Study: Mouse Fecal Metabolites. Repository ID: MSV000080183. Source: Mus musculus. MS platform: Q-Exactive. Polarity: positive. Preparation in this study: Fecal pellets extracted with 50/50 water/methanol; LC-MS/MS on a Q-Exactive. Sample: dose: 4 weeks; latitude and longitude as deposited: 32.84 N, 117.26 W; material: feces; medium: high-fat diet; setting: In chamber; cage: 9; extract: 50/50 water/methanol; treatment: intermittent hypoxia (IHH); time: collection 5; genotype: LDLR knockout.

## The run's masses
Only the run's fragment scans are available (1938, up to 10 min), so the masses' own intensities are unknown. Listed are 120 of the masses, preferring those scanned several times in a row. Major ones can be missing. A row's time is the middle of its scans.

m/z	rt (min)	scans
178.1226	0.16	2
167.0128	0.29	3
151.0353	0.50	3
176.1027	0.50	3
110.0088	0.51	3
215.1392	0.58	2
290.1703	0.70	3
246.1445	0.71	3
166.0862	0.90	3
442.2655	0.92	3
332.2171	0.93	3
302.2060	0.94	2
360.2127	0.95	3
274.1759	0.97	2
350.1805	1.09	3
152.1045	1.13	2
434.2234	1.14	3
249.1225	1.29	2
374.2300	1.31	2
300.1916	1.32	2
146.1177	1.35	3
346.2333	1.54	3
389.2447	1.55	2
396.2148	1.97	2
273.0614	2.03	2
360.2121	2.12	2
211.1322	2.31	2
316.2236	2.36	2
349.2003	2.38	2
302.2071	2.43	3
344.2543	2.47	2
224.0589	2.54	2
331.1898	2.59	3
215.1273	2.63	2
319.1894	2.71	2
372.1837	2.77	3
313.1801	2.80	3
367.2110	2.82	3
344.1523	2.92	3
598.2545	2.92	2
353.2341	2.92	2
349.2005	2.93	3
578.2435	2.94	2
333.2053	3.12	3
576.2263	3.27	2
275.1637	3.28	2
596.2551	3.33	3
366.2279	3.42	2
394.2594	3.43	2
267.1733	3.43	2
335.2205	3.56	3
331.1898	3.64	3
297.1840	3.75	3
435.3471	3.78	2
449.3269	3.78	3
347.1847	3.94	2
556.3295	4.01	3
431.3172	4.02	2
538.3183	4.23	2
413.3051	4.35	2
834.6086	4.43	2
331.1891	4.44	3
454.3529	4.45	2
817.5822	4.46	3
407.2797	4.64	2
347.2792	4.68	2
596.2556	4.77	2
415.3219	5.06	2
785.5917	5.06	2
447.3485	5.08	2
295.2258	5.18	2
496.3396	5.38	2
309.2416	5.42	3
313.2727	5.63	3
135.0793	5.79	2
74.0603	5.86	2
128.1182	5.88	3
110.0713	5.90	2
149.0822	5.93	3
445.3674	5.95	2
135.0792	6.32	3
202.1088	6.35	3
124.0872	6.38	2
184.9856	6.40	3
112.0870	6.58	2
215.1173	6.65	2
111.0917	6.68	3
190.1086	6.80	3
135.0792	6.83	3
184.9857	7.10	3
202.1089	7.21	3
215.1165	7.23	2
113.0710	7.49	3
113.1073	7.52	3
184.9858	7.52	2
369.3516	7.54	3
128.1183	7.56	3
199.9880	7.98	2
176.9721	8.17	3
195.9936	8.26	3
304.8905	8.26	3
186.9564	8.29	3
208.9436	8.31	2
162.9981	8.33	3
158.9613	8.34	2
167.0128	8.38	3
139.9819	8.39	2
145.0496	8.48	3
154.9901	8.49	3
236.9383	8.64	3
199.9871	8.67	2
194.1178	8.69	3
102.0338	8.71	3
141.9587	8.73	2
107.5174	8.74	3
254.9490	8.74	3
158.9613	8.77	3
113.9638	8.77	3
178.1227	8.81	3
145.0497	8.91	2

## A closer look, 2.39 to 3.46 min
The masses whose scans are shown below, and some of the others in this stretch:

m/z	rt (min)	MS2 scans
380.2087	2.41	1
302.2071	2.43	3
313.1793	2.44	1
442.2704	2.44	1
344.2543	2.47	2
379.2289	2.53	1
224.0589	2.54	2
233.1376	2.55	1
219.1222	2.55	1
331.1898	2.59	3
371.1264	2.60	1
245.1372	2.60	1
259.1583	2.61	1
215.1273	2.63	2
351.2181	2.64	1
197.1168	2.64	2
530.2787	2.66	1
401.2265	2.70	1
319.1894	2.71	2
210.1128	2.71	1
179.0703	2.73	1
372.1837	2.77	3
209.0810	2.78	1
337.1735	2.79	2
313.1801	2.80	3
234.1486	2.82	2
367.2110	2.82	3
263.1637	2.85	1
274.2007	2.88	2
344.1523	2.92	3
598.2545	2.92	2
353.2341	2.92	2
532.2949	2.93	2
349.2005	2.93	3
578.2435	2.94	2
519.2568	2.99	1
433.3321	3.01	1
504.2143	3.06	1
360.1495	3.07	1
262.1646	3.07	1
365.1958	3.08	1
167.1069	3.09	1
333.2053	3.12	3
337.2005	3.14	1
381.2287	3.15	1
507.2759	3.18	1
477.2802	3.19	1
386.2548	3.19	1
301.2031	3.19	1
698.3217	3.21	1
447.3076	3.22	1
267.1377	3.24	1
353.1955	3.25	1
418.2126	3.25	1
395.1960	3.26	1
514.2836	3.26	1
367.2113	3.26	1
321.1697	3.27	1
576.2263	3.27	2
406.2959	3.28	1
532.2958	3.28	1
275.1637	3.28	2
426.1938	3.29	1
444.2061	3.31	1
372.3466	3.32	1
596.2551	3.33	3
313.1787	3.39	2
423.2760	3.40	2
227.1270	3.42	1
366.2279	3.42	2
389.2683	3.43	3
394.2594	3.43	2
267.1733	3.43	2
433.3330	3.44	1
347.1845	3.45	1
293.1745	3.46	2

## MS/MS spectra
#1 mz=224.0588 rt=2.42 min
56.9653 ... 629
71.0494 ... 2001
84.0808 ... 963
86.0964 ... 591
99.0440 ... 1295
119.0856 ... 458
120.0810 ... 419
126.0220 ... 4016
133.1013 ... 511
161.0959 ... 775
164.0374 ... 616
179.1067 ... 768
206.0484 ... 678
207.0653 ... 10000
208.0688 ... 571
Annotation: Ion formula probably C7H14NO5S+. Much of the strong signal is not assigned to this ion.

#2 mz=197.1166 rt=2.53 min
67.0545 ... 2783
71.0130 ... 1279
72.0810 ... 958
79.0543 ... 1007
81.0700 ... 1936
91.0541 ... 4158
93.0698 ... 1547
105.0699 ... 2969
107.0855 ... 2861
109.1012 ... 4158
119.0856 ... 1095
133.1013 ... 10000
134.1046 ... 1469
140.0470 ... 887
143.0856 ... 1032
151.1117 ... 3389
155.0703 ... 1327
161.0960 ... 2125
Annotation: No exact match. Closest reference: 3-hydroxy-4-decenoic acid, CCCCCC=CC(O)CC(=O)O ([M+H-H2O]+ 169.1223), shifted by +27.9949 (+CO). That gives C11H17O3+. Treat the relationship as a lead only.
Peaks: 67.0545: C5H7+ | 79.0543: C6H7+ | 81.0700: C6H9+ | 91.0541: C7H7+ | 93.0698: C7H9+ | 105.0699: C8H9+ (C3H8O3 lost) | 107.0855: C8H11+ (C3H6O3 lost) | 109.1012: C8H13+ (C3H4O3 lost) | 151.1117: C10H15O+ (CH2O2 lost) | 155.0703: C8H11O3+ (C3H6 lost) | 161.0960: C11H13O+ (2 H2O lost)

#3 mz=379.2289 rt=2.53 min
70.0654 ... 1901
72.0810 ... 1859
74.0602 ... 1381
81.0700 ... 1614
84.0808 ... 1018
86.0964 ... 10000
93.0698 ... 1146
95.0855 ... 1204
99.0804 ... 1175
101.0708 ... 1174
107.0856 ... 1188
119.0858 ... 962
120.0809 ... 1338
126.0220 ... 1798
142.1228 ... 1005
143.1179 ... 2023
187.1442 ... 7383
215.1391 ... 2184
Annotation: Fragments with one fitting formula: 120.0809 C8H10N+, 119.0858 C9H11+, 107.0856 C8H11+, 101.0708 C4H9N2O+, 95.0855 C7H11+, 93.0698 C7H9+, 86.0964 C5H12N+, 84.0808 C5H10N+, 81.0700 C6H9+, 74.0602 C3H8NO+, 72.0810 C4H10N+, 70.0654 C4H8N+. No confident formula. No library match.

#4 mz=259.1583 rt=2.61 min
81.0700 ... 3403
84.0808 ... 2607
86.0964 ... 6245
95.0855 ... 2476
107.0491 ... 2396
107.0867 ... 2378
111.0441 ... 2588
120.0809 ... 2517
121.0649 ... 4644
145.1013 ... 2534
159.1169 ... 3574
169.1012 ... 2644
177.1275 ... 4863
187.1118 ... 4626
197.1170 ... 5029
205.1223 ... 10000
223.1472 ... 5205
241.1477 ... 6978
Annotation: Losses from the precursor: H2O to 241.1477. Fragments with one fitting formula: 107.0867 C8H11+, 95.0855 C7H11+, 86.0964 C5H12N+, 84.0808 C5H10N+, 81.0700 C6H9+. No confident formula. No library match.

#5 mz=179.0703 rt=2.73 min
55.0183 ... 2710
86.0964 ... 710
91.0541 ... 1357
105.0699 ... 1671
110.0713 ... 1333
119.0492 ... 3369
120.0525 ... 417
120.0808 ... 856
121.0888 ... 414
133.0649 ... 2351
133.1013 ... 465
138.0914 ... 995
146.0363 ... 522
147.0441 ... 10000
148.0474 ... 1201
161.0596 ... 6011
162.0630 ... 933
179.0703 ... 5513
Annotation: [M+H]+, C10H10O3, c1c(C=CC=O)ccc(O)c1OC, Coniferyl aldehyde [level 2]. Class: Benzenoids / Phenols.
Peaks: 55.0183: C3H3O+ | 91.0541: C7H7+ benzyl/tropylium | 105.0699: C8H9+ (C2H2O3 lost) | 119.0492: C8H7O+ (C2H4O2 lost) | 133.0649: C9H9O+ (CH2O2 lost) | 147.0441: C9H7O2+ coumaroyl acylium | 161.0596: C10H9O2+ (H2O lost) | 179.0703: C10H11O3+ precursor

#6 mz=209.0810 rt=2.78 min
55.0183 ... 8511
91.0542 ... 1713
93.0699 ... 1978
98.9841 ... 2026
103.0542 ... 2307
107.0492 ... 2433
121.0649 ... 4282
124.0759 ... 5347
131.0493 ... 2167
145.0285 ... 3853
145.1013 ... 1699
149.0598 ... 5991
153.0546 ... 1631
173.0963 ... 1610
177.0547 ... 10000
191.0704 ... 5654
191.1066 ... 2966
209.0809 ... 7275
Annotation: C11H12O4, [M+H]+: Sinapaldehyde or an isomer (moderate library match). COc1cc(C=CC=O)cc(OC)c1O. Compound class: Phenols.
Peaks: 55.0183: C3H3O+ | 91.0542: C7H7+ | 93.0699: C7H9+ | 103.0542: C8H7+ | 107.0492: C7H7O+ | 121.0649: C8H9O+ (C3H4O3 lost) | 131.0493: C9H7O+ (C2H6O3 lost) | 145.0285: C9H5O2+ | 149.0598: C9H9O2+ (C2H4O2 lost) | 153.0546: C8H9O3+ (C3H4O lost) | 177.0547: C10H9O3+ (CH4O lost) | 191.0704: C11H11O3+ (H2O lost) | 209.0809: C11H13O4+ precursor

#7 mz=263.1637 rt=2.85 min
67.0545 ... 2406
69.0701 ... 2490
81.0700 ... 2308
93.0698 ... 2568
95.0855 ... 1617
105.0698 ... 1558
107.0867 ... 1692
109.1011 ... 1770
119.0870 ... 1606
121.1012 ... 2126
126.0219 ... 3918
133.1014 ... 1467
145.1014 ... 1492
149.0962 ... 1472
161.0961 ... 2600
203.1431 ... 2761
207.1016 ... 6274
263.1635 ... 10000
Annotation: Losses from the precursor: C4H8 to 207.1016, C2H4O2 to 203.1431. Fragments with one fitting formula: 145.1014 C11H13+, 109.1011 C8H13+, 107.0867 C8H11+, 105.0698 C8H9+, 95.0855 C7H11+, 93.0698 C7H9+, 81.0700 C6H9+, 69.0701 C5H9+, 67.0545 C5H7+. No confident formula. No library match.

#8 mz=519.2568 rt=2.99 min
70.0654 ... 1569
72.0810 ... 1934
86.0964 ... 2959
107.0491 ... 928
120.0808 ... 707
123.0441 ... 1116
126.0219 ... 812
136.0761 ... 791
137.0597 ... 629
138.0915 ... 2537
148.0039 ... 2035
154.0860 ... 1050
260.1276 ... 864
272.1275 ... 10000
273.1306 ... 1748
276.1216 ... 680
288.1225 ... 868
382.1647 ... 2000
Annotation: Fragments with one fitting formula: 120.0808 C8H10N+, 86.0964 C5H12N+, 72.0810 C4H10N+, 70.0654 C4H8N+. No confident formula. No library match.

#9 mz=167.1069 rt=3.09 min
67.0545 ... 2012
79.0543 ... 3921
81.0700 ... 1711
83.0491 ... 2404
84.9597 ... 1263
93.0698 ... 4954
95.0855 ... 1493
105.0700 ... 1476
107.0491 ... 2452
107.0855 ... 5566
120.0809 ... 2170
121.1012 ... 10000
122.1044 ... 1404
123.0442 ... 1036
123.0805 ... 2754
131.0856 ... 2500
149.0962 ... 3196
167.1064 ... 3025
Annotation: Level 4: C10H14O2 | [M+H]+.
Peaks: 67.0545: C5H7+ | 79.0543: C6H7+ (C4H8O2 lost) | 81.0700: C6H9+ (C4H6O2 lost) | 83.0491: C5H7O+ (C5H8O lost) | 93.0698: C7H9+ (C3H6O2 lost) | 95.0855: C7H11+ (C3H4O2 lost) | 105.0700: C8H9+ (C2H6O2 lost) | 107.0491: C7H7O+ (C3H8O lost) | 107.0855: C8H11+ (C2H4O2 lost) | 123.0442: C7H7O2+ (C3H8 lost) | 123.0805: C8H11O+ (C2H4O lost) | 131.0856: C10H11+ (2 H2O lost) | 149.0962: C10H13O+ (H2O lost) | 167.1064: C10H15O2+ precursor

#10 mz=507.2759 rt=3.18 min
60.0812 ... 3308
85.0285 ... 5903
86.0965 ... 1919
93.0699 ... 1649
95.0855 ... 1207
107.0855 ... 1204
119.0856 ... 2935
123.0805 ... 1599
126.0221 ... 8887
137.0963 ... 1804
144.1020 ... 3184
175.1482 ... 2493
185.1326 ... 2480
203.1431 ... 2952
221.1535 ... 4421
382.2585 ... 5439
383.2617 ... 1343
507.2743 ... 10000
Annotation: Ion C23H43N2O8S+, likely [M+H]+ of C23H42N2O8S; structure open.
Peaks: 60.0812: C3H10N+ | 85.0285: C4H5O2+ | 86.0965: C5H12N+ | 93.0699: C7H9+ | 95.0855: C7H11+ | 107.0855: C8H11+ | 119.0856: C9H11+ | 123.0805: C8H11O+ | 126.0221: C2H8NO3S+ | 137.0963: C9H13O+ | 144.1020: C7H14NO2+ | 175.1482: C13H19+ | 185.1326: C14H17+ | 203.1431: C14H19O+ | 221.1535: C14H21O2+ | 382.2585: C21H36NO5+ | 507.2743: C23H43N2O8S+ precursor
Possible structures for C23H42N2O8S [M+H]+ (probability): C[N+](C)(C)CC(CC(=O)[O-])OC(=O)CCCCCCCC=CCCCC(=O)NCCS(=O)(=O)O (in silico): 11% | something else: 89%

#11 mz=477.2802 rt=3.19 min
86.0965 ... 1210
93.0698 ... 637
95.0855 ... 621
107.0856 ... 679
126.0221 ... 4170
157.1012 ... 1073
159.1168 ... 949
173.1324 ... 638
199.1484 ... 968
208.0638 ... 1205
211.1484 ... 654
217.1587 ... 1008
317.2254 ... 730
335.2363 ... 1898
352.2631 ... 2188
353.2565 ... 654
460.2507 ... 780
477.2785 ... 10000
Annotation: Fragments with one fitting formula: 173.1324 C13H17+, 159.1168 C12H15+, 157.1012 C12H13+, 107.0856 C8H11+, 95.0855 C7H11+, 93.0698 C7H9+, 86.0965 C5H12N+. Formula candidates: C26H41N2O4S+, score 0.14. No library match.

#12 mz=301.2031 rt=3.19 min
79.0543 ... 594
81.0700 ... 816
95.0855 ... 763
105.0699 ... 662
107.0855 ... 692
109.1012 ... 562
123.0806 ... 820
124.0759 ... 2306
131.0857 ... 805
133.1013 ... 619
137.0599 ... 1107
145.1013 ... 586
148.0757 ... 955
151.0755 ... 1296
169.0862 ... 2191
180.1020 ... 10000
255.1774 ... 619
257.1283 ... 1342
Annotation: Ion formula probably C16H29O5+. Another ion of the same compound would help confirm this. Much of the strong signal is not assigned to this ion.

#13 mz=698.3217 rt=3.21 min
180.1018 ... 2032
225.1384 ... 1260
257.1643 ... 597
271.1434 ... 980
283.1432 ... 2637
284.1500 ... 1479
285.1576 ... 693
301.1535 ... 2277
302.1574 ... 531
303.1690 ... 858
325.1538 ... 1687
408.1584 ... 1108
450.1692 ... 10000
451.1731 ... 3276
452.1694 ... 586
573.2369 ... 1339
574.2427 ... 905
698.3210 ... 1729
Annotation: Ion C35H48N5O8S+, likely [M+H]+ of C35H47N5O8S; structure open. Likely class: Tetrapyrroles and derivatives.
Peaks: 180.1018: C10H14NO2+ | 257.1643: C16H21N2O+ | 452.1694: C25H26NO7+ | 573.2369: C28H37N4O7S+ | 698.3210: C35H48N5O8S+ precursor

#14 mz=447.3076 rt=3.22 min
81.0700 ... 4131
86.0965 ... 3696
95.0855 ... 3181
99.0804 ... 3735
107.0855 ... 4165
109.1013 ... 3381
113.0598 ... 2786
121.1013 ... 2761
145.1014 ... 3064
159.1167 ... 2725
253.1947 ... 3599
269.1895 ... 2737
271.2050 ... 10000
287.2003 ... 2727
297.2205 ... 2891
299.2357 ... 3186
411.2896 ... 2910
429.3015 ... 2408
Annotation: Fragments with one fitting formula: 159.1167 C12H15+, 145.1014 C11H13+, 109.1013 C8H13+, 107.0855 C8H11+, 95.0855 C7H11+, 86.0965 C5H12N+, 81.0700 C6H9+. No confident formula. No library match.

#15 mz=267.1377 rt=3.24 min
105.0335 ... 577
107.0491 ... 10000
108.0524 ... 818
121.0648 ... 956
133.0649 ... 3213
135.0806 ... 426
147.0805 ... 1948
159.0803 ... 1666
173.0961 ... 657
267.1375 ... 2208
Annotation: Ion C18H19O2+, likely [M+H]+ of C18H18O2; structure open.
Peaks: 105.0335: C7H5O+ | 107.0491: C7H7O+ | 121.0648: C8H9O+ | 133.0649: C9H9O+ | 135.0806: C9H11O+ | 147.0805: C10H11O+ | 159.0803: C11H11O+ | 173.0961: C12H13O+ (C6H6O lost) | 267.1375: C18H19O2+ precursor
Possible structures for C18H18O2 [M+H]+ (probability): 4b,5,6,10b,11,12-hexahydrochrysene-2,8-diol, Oc1ccc2c(c1)CCC1c3ccc(O)cc3CCC21: 8% | Oc1ccc2c(c1)CCC1(C2)Cc2ccc(O)cc2C1: 5% | Oc1ccc2c(c1)CC1(CC2)Cc2ccc(O)cc2C1: 4% | something else: 83%

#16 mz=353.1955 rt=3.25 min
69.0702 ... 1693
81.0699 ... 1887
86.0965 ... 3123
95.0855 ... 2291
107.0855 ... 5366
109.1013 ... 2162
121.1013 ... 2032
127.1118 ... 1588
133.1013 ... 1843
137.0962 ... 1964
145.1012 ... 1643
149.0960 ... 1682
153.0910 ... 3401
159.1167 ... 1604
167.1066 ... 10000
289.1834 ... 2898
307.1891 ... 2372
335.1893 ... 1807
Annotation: Losses from the precursor: CH2O2 to 307.1891. Fragments with one fitting formula: 159.1167 C12H15+, 145.1012 C11H13+, 109.1013 C8H13+, 107.0855 C8H11+, 95.0855 C7H11+, 86.0965 C5H12N+, 81.0699 C6H9+, 69.0702 C5H9+. No confident formula. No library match.

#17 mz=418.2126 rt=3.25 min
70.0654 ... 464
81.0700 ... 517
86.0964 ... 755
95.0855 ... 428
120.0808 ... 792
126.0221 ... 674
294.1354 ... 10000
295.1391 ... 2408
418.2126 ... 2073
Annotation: Fragments with one fitting formula: 120.0808 C8H10N+, 86.0964 C5H12N+, 81.0700 C6H9+. No confident formula. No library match.

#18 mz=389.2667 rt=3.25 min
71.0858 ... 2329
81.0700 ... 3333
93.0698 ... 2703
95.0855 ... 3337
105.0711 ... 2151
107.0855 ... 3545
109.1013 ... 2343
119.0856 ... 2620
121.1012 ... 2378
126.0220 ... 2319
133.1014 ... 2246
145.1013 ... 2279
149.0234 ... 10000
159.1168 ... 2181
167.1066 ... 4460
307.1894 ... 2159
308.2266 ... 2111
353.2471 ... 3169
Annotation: Losses from the precursor: 2 H2O to 353.2471. Fragments with one fitting formula: 159.1168 C12H15+, 145.1013 C11H13+, 119.0856 C9H11+, 109.1013 C8H13+, 107.0855 C8H11+, 105.0711 C8H9+, 95.0855 C7H11+, 93.0698 C7H9+, 81.0700 C6H9+, 71.0858 C5H11+. No confident formula. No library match.

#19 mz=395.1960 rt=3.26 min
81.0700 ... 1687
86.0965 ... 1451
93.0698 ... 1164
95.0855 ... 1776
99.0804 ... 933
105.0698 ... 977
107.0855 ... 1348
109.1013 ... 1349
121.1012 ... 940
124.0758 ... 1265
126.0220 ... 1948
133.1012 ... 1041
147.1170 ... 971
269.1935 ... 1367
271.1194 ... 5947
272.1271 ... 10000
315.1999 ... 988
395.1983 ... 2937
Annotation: Formula candidates: C23H27N2O4+, score 0.61. The first would be C23H26N2O4 as [M+H]+. Under C23H27N2O4+: fragments: 272.1271 C16H18NO3+, 124.0758 C7H10NO+, 109.1013 C8H13+, 107.0855 C8H11+, 105.0698 C8H9+, 99.0804 C6H11O+, 95.0855 C7H11+, 93.0698 C7H9+, 86.0965 C5H12N+, 81.0700 C6H9+. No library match.

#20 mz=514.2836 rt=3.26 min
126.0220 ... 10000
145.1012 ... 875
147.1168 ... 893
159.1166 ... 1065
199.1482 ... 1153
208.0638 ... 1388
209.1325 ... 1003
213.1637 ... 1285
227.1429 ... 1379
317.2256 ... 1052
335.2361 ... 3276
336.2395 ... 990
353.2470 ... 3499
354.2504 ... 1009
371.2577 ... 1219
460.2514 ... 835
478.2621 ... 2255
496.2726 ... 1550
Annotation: [M+H]+ of C26H43NO7S; best candidate, uncertain: 7-oxo-taurodeoxycholate, CC(CCC(=O)NCCS(=O)(=O)O)C1CCC2C3C(=O)CC4CC(O)CCC4(C)C3CC(O)C12C. Likely class: Steroids and steroid derivatives.
Peaks: 126.0220: C2H8NO3S+ | 145.1012: C11H13+ | 159.1166: C12H15+ | 199.1482: C15H19+ | 208.0638: C7H14NO4S+ | 209.1325: C16H17+ | 213.1637: C16H21+ | 227.1429: C16H19O+ | 317.2256: C24H29+ | 335.2361: C24H31O+ | 353.2470: C24H33O2+ | 371.2577: C24H35O3+ | 460.2514: C26H38NO4S+ (3 H2O lost) | 478.2621: C26H40NO5S+ (2 H2O lost) | 496.2726: C26H42NO6S+ (H2O lost)
Possible structures for C26H43NO7S [M+H]+ (probability): 7-oxo-taurodeoxycholate, CC(CCC(=O)NCCS(=O)(=O)O)C1CCC2C3C(=O)CC4CC(O)CCC4(C)C3CC(O)C12C: 51% | something else: 49%

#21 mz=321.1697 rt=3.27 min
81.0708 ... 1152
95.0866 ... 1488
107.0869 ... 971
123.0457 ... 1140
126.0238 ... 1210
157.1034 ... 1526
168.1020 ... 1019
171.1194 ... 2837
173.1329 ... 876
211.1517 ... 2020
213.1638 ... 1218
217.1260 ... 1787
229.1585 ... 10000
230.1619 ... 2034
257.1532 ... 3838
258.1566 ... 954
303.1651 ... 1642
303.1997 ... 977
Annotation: The ion is C18H25O5+. A better scan would help confirm this.
Peaks: 81.0708: C6H9+ | 95.0866: C7H11+ | 173.1329: C13H17+ | 213.1638: C16H21+ | 229.1585: C16H21O+ (C2H4O4 lost) | 257.1532: C17H21O2+ (CH2O2 + H2O lost)

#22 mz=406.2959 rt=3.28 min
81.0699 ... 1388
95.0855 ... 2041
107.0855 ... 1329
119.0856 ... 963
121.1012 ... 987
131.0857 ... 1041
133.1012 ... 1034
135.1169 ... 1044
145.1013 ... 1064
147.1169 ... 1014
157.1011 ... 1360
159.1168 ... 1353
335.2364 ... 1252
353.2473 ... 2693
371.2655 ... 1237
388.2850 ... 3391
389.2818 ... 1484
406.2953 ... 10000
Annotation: The ion is C24H40NO4+. Likely class: Steroids and steroid derivatives. A better scan would help confirm this.
Peaks: 81.0699: C6H9+ | 95.0855: C7H11+ | 107.0855: C8H11+ | 119.0856: C9H11+ | 131.0857: C10H11+ | 135.1169: C10H15+ | 145.1013: C11H13+ | 157.1011: C12H13+ | 159.1168: C12H15+ | 335.2364: C24H31O+ | 353.2473: C24H33O2+ (2 H2O + NH3 lost) | 388.2850: C24H38NO3+ (H2O lost) | 406.2953: C24H40NO4+ precursor

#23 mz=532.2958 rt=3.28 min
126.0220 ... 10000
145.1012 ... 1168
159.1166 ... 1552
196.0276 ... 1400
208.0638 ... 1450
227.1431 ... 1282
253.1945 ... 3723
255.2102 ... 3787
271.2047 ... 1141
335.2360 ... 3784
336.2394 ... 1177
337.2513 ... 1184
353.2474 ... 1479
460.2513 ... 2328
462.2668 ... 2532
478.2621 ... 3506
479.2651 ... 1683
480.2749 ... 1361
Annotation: Ion C26H46NO8S+, likely [M+H]+ of C26H45NO8S; structure open. Likely class: Steroids and steroid derivatives. A better scan would help confirm this.
Peaks: 126.0220: C2H8NO3S+ | 145.1012: C11H13+ | 159.1166: C12H15+ | 196.0276: C5H10NO5S+ | 208.0638: C7H14NO4S+ | 227.1431: C16H19O+ | 253.1945: C19H25+ | 255.2102: C19H27+ | 271.2047: C19H27O+ | 335.2360: C24H31O+ | 337.2513: C24H33O+ | 353.2474: C24H33O2+ | 460.2513: C26H38NO4S+ | 478.2621: C26H40NO5S+ (3 H2O lost)
Possible structures for C26H45NO8S [M+H]+ (probability): CC(CCC(=O)NCCS(=O)(=O)O)C1CCC2(O)C3C(O)CC4CC(O)CC(O)C4(C)C3CCC12C: 4% | CC(CCC(=O)NCCS(=O)(=O)O)C1CCC2C3C(O)C(O)C4CC(O)CCC4(C)C3CC(O)C12C (in silico): 3% | CC(CCC(=O)NCCS(=O)(=O)O)C1C(O)CC2C3C(O)C(O)C4CC(O)CCC4(C)C3CCC21C (in silico): 3% | something else: 90%

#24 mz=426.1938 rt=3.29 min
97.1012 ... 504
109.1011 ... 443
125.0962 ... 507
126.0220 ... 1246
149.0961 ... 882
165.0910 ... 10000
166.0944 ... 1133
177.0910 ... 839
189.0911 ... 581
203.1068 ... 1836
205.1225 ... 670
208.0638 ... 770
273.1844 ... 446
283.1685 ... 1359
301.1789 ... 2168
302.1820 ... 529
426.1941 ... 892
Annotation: Ion C21H32NO6S+, likely [M+H]+ of C21H31NO6S; structure open.
Peaks: 97.1012: C7H13+ | 109.1011: C8H13+ | 125.0962: C8H13O+ | 126.0220: C2H8NO3S+ | 149.0961: C10H13O+ | 165.0910: C10H13O2+ | 177.0910: C11H13O2+ | 189.0911: C12H13O2+ | 203.1068: C13H15O2+ | 205.1225: C13H17O2+ | 208.0638: C7H14NO4S+ | 273.1844: C18H25O2+ | 283.1685: C19H23O2+ | 301.1789: C19H25O3+ | 426.1941: C21H32NO6S+ precursor

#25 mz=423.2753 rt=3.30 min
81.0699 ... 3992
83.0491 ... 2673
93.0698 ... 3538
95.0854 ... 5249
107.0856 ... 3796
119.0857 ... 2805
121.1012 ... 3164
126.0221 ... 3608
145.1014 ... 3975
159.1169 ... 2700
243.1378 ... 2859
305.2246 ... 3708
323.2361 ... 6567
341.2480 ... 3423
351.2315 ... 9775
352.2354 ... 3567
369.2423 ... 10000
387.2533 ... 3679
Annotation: Losses from the precursor: 2 H2O to 387.2533, 3 H2O to 369.2423. Fragments with one fitting formula: 159.1169 C12H15+, 145.1014 C11H13+, 119.0857 C9H11+, 107.0856 C8H11+, 95.0854 C7H11+, 93.0698 C7H9+, 81.0699 C6H9+. No confident formula. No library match.

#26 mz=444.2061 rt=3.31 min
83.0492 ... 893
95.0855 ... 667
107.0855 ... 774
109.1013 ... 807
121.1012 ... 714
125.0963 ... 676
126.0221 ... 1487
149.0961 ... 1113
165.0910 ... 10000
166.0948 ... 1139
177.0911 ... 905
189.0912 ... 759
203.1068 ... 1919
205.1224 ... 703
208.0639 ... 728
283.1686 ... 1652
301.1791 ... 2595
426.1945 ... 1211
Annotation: Losses from the precursor: H2O to 426.1945. Fragments with one fitting formula: 109.1013 C8H13+, 107.0855 C8H11+, 95.0855 C7H11+. No confident formula. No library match.

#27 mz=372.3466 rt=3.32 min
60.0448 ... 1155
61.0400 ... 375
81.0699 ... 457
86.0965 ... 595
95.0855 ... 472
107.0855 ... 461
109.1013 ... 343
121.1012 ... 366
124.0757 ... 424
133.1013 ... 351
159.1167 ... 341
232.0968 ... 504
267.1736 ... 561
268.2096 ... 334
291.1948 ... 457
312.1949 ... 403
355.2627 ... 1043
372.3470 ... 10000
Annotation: Ion formula probably C22H46NO3+. A better scan would help confirm this.
Peaks: 60.0448: C2H6NO+ | 81.0699: C6H9+ | 86.0965: C5H12N+ | 95.0855: C7H11+ | 107.0855: C8H11+ | 109.1013: C8H13+ | 124.0757: C7H10NO+ | 159.1167: C12H15+ | 372.3470: C22H46NO3+ precursor

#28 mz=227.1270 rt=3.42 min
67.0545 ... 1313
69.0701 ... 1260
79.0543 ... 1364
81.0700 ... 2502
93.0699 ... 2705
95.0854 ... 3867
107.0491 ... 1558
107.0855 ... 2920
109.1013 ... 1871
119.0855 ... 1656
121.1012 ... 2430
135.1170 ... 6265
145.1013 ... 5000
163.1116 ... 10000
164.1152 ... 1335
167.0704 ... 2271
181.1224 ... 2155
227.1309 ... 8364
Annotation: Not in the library, but it fragments like Dodecanedioic acid (O=C(O)CCCCCCCCCCC(=O)O) offset by -4.0313 = -H4. So [M+H]+ of C12H18O4. The link is tentative.
Peaks: 67.0545: C5H7+ | 69.0701: C5H9+ | 79.0543: C6H7+ | 81.0700: C6H9+ | 93.0699: C7H9+ | 95.0854: C7H11+ | 107.0491: C7H7O+ | 107.0855: C8H11+ | 109.1013: C8H13+ | 119.0855: C9H11+ | 135.1170: C10H15+ (C2H4O4 lost) | 145.1013: C11H13+ | 163.1116: C11H15O+ (CH2O2 + H2O lost) | 181.1224: C11H17O2+ (CH2O2 lost)

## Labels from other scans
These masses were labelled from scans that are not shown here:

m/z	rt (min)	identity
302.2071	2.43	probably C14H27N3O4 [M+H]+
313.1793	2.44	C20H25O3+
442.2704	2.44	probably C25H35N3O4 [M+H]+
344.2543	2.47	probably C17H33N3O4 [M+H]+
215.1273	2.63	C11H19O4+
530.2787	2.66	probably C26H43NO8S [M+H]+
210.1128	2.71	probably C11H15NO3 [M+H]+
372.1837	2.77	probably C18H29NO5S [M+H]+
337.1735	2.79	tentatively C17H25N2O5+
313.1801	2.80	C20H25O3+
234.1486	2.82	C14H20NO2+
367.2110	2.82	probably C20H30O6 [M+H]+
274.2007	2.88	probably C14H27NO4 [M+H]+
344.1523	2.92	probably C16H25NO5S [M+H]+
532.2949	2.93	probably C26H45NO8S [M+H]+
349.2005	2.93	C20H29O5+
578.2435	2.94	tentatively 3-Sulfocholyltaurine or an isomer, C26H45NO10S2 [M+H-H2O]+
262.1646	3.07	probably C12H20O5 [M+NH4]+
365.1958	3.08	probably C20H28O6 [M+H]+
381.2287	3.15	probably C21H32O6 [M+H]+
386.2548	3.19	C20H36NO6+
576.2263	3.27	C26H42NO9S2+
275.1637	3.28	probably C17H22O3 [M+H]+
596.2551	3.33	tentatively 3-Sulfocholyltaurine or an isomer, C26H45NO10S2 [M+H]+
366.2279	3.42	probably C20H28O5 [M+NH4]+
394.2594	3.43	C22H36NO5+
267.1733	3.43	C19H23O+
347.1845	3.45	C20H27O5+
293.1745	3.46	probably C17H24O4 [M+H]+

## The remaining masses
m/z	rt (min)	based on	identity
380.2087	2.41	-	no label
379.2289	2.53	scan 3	no label
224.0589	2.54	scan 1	tentatively C7H14NO5S+ (the spectrum may be mixed)
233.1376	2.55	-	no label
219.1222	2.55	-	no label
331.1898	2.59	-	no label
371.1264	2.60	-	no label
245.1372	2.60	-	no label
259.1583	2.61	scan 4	no label
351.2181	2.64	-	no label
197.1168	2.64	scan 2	C11H17O3+
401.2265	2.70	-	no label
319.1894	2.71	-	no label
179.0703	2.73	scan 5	putatively Coniferyl aldehyde, C10H10O3 [M+H]+
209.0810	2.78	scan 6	tentatively Sinapaldehyde or an isomer, C11H12O4 [M+H]+
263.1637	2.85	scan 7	no label
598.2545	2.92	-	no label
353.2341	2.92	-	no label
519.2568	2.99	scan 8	no label
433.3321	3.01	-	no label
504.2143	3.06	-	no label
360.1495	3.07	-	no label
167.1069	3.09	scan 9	probably C10H14O2 [M+H]+
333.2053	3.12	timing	probably [2M+H]+ of the molecule that gives 167.1069 (C10H14O2)
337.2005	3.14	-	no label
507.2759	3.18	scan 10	probably C23H42N2O8S [M+H]+
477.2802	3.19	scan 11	no label
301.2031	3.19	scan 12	tentatively C16H29O5+ (the spectrum may be mixed)
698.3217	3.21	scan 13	probably C35H47N5O8S [M+H]+
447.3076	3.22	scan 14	no label
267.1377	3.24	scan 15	probably C18H18O2 [M+H]+
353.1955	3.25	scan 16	no label
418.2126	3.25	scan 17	no label
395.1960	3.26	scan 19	no label
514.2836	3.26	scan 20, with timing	tentatively 7-oxo-taurodeoxycholate, C26H43NO7S [M+H]+, though it may just be [M+H-H2O]+ of the molecule that gives 532.2958 (C26H45NO8S)
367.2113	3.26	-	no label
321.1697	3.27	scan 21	probably C18H25O5+
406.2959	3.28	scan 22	probably C24H40NO4+
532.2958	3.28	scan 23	probably C26H45NO8S [M+H]+
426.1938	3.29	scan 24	probably C21H31NO6S [M+H]+
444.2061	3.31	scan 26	no label
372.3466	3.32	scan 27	tentatively C22H46NO3+
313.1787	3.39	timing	probably [M+H-2H2O]+ of the molecule that gives 366.2279 (C20H28O5)
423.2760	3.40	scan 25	no label
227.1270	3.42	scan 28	probably C12H18O4 [M+H]+
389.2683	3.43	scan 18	no label
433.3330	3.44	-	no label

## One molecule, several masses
- At 3.09 min, 2 masses probably come from one molecule, C10H14O2: 167.1069 [M+H]+ and 333.2053 [2M+H]+.
- At 3.42 min, 2 masses probably come from one molecule, C20H28O5: 366.2279 [M+NH4]+ and 313.1787 [M+H-2H2O]+.